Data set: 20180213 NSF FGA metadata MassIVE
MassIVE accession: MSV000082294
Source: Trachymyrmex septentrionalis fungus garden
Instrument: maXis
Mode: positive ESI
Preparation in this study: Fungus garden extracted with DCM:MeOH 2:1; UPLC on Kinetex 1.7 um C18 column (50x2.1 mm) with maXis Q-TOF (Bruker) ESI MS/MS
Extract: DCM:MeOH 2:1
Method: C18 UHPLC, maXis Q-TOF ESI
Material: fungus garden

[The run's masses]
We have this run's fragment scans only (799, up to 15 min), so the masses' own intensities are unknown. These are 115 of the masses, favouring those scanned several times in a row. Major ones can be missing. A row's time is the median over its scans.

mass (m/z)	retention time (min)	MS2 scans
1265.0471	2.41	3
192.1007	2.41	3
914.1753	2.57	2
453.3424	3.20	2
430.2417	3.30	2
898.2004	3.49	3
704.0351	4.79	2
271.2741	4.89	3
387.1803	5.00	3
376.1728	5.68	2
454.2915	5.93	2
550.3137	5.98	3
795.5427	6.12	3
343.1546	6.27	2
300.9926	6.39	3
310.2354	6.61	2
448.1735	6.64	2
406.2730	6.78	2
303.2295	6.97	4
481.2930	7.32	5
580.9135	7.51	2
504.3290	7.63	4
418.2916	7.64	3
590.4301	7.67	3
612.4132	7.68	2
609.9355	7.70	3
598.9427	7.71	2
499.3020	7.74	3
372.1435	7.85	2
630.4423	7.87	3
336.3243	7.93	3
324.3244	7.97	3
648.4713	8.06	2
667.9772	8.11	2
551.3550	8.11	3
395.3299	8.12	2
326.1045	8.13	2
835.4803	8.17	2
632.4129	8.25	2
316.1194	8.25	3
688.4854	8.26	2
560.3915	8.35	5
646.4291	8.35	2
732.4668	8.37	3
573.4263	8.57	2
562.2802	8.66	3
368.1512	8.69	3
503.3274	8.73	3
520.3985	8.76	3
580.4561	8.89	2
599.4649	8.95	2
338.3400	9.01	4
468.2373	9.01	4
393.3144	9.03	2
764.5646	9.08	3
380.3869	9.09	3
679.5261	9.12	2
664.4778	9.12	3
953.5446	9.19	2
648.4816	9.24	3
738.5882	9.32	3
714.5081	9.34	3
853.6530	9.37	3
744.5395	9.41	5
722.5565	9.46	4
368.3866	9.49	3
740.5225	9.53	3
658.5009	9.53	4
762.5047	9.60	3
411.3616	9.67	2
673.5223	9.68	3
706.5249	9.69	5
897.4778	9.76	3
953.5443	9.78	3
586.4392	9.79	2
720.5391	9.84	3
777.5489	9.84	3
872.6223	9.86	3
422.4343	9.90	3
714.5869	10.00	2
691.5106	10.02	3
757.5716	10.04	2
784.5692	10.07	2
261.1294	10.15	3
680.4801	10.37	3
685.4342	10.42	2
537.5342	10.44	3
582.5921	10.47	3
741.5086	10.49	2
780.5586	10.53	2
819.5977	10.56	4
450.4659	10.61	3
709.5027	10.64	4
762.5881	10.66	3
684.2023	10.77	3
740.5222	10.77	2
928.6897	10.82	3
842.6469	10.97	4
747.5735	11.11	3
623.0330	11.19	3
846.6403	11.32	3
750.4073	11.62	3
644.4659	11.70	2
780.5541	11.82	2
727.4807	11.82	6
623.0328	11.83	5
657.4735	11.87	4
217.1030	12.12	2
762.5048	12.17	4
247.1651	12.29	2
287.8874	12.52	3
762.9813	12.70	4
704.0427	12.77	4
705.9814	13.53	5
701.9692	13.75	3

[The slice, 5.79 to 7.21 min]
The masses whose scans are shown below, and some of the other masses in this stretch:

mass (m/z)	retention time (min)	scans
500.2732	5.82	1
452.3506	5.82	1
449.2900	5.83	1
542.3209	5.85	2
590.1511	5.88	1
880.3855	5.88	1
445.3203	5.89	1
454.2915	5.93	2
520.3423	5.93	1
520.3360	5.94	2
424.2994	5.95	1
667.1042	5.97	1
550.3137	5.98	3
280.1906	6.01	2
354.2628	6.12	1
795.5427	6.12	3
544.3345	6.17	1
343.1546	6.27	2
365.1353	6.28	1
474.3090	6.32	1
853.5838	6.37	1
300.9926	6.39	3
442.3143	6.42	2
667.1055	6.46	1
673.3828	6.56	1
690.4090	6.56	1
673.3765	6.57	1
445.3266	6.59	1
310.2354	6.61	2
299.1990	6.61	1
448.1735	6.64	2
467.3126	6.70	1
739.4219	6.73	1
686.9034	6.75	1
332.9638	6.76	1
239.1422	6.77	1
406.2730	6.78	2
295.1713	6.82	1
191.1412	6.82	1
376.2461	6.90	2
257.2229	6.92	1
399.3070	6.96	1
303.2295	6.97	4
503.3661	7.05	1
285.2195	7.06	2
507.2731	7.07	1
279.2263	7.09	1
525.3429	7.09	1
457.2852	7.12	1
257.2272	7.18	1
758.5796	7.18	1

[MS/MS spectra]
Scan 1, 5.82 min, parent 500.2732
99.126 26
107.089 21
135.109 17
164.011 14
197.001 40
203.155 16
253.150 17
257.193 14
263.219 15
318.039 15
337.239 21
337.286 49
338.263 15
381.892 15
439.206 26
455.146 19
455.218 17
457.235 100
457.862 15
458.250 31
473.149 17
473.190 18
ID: Tentatively the lipid LPE 18:2 (C23H44NO7P, [M+Na]+). This scan alone may not settle the call. (p = 0.69).
Fragment ions:
457.235 = C21H39NaO7P+ loss of C2H5N
455.218 = C21H37NaO7P+ loss of C2H7N
337.286 = C18H42O3P+
337.239 = C20H33O4+
263.219 = C14H31O4+
197.001 = C8H6O4P+

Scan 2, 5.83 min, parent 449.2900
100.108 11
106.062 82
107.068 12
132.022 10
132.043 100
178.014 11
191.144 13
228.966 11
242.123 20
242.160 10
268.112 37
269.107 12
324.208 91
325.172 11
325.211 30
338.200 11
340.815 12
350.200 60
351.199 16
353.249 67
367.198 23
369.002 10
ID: Likely O=C(Nc1ccc(Cc2ccc(NC(=O)NC3CCCCC3)cc2)cc1)NC1CCCCC1 (C27H36N4O2, [M+H]+). (p = 0.72).
Chance of each structure for C27H36N4O2 [M+H]+:
O=C(Nc1ccc(Cc2ccc(NC(=O)NC3CCCCC3)cc2)cc1)NC1CCCCC1, p=72%
other, p=28%
Fragment ions:
353.249 = C24H33O2+ loss of C3H4N4
324.208 = C20H26N3O+
191.144 = C13H19O+

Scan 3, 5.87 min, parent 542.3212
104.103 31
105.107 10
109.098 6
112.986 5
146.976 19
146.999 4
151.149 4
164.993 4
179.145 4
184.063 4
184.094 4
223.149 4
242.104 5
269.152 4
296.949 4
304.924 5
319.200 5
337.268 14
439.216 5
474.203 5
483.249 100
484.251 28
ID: C26H50NNaO7P+; most likely C26H50NO7P as [M+Na]+. No structure assigned. (p = 0.93). Likely class: Glycerophospholipids.
Fragment ions:
483.249 = C23H41NaO7P+ loss of C3H9N
337.268 = C19H38NaO3+
223.149 = C17H19+
184.094 = C7H15NNaO3+
151.149 = C11H19+

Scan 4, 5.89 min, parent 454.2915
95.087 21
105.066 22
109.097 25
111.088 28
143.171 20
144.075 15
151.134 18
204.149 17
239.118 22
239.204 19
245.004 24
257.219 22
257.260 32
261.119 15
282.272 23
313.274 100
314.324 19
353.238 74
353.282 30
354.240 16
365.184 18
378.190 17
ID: Level 3: LPE 16:0 | C21H44NO7P | [M+H]+.
Fragment ions:
353.282 = C18H42O4P+
313.274 = C19H37O3+
95.087 = C7H11+

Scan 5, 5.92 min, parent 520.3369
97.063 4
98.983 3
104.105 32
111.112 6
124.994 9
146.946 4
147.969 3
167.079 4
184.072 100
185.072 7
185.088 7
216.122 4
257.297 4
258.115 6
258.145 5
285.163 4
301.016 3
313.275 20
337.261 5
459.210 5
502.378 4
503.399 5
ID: Fragments are those of a lysophosphatidylcholine. Mass fits LPC 18:2, C26H50NO7P, as [M+H]+.
Fragment ions:
313.275 = C19H37O3+
258.145 = C9H25NO5P+
184.072 = C5H15NO4P+
146.946 = C3O5P+
104.105 = C5H14NO+

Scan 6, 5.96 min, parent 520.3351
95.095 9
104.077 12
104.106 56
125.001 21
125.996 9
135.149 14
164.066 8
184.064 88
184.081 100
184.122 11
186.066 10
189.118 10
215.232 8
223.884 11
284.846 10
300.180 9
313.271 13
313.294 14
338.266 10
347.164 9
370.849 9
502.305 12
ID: C26H51NO7P+; most likely C26H50NO7P as [M+H]+. No structure assigned. This scan alone may not settle the call. (p = 0.75).
Fragment ions:
347.164 = C16H28O6P+
338.266 = C20H36NO3+
313.271 = C19H37O3+
104.106 = C5H14NO+

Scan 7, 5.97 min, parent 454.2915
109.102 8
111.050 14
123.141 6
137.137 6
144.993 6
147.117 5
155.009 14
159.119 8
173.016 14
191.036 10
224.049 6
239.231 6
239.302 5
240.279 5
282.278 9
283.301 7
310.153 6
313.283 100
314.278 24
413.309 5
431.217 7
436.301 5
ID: Best ion formula, uncertain: C21H45NO7P+. This scan alone may not settle the call.

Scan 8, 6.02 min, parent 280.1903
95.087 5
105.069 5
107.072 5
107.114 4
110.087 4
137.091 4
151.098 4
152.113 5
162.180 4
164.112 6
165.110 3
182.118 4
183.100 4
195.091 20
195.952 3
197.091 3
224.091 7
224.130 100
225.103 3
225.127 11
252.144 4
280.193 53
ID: Ion formula C16H26NO3+; adduct and structure open. This scan alone may not settle the call.

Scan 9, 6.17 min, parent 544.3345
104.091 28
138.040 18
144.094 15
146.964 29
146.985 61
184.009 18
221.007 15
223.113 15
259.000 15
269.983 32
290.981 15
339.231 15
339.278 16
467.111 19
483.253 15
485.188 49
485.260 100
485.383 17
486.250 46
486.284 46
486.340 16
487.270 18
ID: Best ion formula, uncertain: C26H52NNaO7P+. This scan alone may not settle the call.

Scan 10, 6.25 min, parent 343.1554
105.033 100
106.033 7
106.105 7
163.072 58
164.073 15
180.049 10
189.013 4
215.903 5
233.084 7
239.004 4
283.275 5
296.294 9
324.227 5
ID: Likely Di(propylene glycol) dibenzoate, CC(COCC(C)OC(=O)c1ccccc1)OC(=O)c1ccccc1 (C20H22O5, [M+H]+). This scan alone may not settle the call. (p = 0.72).
Chance of each structure for C20H22O5 [M+H]+:
Di(propylene glycol) dibenzoate, CC(COCC(C)OC(=O)c1ccccc1)OC(=O)c1ccccc1, p=72%
2-(2-benzoyloxypropoxy)propyl benzoate, CC(COC(=O)c1ccccc1)OCC(C)OC(=O)c1ccccc1, p=8%
3-(2-benzoyloxypropoxy)propyl benzoate, CC(COCCCOC(=O)c1ccccc1)OC(=O)c1ccccc1, p=5%
3-(3-benzoyloxypropoxy)propyl benzoate, O=C(OCCCOCCCOC(=O)c1ccccc1)c1ccccc1, p=3%
other, p=12%
Fragment ions:
105.033 = C7H5O+ benzoyl

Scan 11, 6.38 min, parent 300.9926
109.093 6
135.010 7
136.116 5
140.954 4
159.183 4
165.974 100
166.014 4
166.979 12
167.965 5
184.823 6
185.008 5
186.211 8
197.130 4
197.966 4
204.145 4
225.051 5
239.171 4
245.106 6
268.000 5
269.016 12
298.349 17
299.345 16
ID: Formula candidates: C10H9N2O5S2+ 0.13.

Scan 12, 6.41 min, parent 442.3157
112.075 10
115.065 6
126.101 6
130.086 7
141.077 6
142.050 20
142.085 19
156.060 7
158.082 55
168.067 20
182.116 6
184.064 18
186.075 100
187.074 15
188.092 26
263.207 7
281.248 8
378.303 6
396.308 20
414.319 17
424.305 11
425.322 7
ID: Best ion formula, uncertain: C24H44NO6+. (p = 0.78).
Fragment ions:
424.305 = C24H42NO5+ loss of H2O
414.319 = C23H44NO5+ loss of CO
396.308 = C23H42NO4+ loss of CH2O2
281.248 = C18H33O2+
188.092 = C8H14NO4+
187.074 = C12H11O2+
186.075 = C8H12NO4+
182.116 = C10H16NO2+
158.082 = C7H12NO3+
142.085 = C7H12NO2+
142.050 = C6H8NO3+
130.086 = C6H12NO2+
112.075 = C6H10NO+

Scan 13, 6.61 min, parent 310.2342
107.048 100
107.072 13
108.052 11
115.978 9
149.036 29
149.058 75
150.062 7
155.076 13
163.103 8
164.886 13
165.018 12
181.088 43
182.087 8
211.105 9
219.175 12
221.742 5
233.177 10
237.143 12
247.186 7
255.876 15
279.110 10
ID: Best ion formula, uncertain: C18H32NO3+. This scan alone may not settle the call. Some main peaks are unassigned, so the spectrum may be mixed.

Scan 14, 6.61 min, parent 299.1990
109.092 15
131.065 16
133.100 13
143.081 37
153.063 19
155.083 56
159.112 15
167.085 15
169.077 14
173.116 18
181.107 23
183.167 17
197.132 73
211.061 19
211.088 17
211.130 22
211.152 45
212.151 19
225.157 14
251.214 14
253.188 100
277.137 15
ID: Ion formula C20H27O2+; adduct and structure open. This scan alone may not settle the call. Some main peaks are unassigned, so the spectrum may be mixed.

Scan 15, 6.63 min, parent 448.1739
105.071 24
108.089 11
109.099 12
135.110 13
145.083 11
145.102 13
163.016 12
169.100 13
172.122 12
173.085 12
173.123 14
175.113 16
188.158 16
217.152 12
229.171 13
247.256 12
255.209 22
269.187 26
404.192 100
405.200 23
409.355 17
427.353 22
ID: Fragments with one fitting formula: 145.102 C11H13+, 105.071 C8H9+.

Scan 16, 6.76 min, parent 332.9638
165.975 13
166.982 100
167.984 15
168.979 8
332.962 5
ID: Reads as inorganic or metal-containing ion. (p = 0.80)

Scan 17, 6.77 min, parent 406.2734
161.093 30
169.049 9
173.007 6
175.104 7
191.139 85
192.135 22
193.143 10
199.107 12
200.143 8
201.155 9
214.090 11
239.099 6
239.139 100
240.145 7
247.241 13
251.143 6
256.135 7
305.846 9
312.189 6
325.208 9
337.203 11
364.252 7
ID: Ion formula C27H36NO2+; adduct and structure open. This scan alone may not settle the call. Some main peaks are unassigned, so the spectrum may be mixed.

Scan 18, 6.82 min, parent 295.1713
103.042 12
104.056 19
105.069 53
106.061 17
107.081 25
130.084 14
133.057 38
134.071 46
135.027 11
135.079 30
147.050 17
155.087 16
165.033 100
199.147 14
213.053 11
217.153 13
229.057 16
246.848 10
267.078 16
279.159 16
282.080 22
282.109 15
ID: Best ion formula, uncertain: C17H27O2S+. This scan alone may not settle the call. Some main peaks are unassigned, so the spectrum may be mixed.

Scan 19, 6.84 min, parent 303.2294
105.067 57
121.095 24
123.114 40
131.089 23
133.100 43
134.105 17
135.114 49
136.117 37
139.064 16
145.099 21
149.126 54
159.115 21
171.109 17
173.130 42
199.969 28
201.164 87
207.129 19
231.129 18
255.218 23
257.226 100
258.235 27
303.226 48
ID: Best ion formula, uncertain: C20H31O2+. Some main peaks are unassigned, so the spectrum may be mixed.

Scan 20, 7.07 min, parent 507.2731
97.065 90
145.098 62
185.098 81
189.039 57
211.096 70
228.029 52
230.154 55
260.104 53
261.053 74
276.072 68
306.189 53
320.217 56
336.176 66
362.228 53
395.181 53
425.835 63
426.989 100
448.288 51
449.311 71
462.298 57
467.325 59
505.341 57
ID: Best ion formula, uncertain: C29H40NaO6+. This ion alone may not settle the call.

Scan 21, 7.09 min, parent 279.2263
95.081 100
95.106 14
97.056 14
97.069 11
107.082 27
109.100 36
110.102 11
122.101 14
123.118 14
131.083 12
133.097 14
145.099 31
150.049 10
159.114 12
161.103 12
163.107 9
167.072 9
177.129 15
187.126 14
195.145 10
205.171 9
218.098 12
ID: Fragments with one fitting formula: 163.107 C6H15N2O3+.

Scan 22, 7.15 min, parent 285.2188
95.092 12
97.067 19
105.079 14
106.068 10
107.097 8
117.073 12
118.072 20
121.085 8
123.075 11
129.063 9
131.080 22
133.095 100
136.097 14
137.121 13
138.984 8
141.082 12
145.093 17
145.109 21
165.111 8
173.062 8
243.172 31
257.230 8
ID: Best ion formula, uncertain: C20H29O+. This scan alone may not settle the call. Some main peaks are unassigned, so the spectrum may be mixed.

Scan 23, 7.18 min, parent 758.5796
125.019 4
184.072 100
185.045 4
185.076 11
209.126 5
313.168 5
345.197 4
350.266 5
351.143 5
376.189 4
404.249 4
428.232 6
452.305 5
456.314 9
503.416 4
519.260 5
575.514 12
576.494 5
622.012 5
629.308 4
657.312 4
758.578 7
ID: Tentatively the lipid SM 36:4;O3 (C41H77N2O7P, [M+NH4]+). (p = 0.58).
Fragment ions:
758.578 = precursor
209.126 = C11H17N2O2+

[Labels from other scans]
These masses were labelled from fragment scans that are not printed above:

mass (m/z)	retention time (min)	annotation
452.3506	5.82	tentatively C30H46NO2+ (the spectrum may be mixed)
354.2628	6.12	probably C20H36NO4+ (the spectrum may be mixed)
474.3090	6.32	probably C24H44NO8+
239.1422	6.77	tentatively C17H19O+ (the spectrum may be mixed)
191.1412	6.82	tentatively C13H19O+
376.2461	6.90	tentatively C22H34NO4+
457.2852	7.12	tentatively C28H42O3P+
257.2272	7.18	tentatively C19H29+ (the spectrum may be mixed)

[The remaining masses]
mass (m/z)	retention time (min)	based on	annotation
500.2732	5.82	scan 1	tentatively LPE 18:2, C23H44NO7P [M+Na]+
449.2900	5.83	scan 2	likely O=C(Nc1ccc(Cc2ccc(NC(=O)NC3CCCCC3)cc2)cc1)NC1CCCCC1, C27H36N4O2 [M+H]+, usually a lab contaminant
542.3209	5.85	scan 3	probably C26H50NO7P [M+Na]+
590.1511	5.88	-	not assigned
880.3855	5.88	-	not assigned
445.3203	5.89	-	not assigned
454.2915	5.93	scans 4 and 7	LPE 16:0, C21H44NO7P [M+H]+
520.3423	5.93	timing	probably [M+H]+ of the molecule that gives 542.3209 (C26H50NO7P)
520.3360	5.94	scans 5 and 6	LPC 18:2, C26H50NO7P [M+H]+
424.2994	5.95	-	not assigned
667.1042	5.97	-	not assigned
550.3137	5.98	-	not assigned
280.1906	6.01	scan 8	probably C16H26NO3+
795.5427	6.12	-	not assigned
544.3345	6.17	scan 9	tentatively C26H52NNaO7P+
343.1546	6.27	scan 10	likely Di(propylene glycol) dibenzoate, C20H22O5 [M+H]+, usually a lab contaminant
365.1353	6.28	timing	probably [M+Na]+ of the molecule that gives 343.1546 (likely Di(propylene glycol) dibenzoate), usually a lab contaminant
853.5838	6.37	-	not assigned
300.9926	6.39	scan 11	not assigned
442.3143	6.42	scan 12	tentatively C24H44NO6+
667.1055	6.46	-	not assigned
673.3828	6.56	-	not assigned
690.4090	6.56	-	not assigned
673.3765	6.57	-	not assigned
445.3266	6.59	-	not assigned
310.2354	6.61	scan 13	tentatively C18H32NO3+ (the spectrum may be mixed)
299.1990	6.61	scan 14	probably C20H27O2+ (the spectrum may be mixed)
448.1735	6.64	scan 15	not assigned
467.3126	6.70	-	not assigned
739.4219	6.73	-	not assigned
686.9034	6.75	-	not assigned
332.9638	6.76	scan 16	probably an inorganic or metal-containing ion
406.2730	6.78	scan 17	probably C27H36NO2+ (the spectrum may be mixed)
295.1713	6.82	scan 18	tentatively C17H27O2S+ (the spectrum may be mixed)
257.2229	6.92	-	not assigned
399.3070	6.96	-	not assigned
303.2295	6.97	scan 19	tentatively C20H31O2+ (the spectrum may be mixed)
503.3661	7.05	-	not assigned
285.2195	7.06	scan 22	tentatively C20H29O+ (the spectrum may be mixed)
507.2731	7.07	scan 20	tentatively C29H40NaO6+
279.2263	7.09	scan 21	not assigned
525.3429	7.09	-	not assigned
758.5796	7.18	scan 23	tentatively SM 36:4;O3, C41H77N2O7P [M+NH4]+

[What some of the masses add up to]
- At 5.85 min, 2 masses probably come from one molecule, C26H50NO7P: 542.3209 [M+Na]+ and 520.3423 [M+H]+.
- At 6.27 min, 2 masses probably come from one molecule, likely Di(propylene glycol) dibenzoate (C20H22O5), usually a lab contaminant: 343.1546 [M+H]+ and 365.1353 [M+Na]+.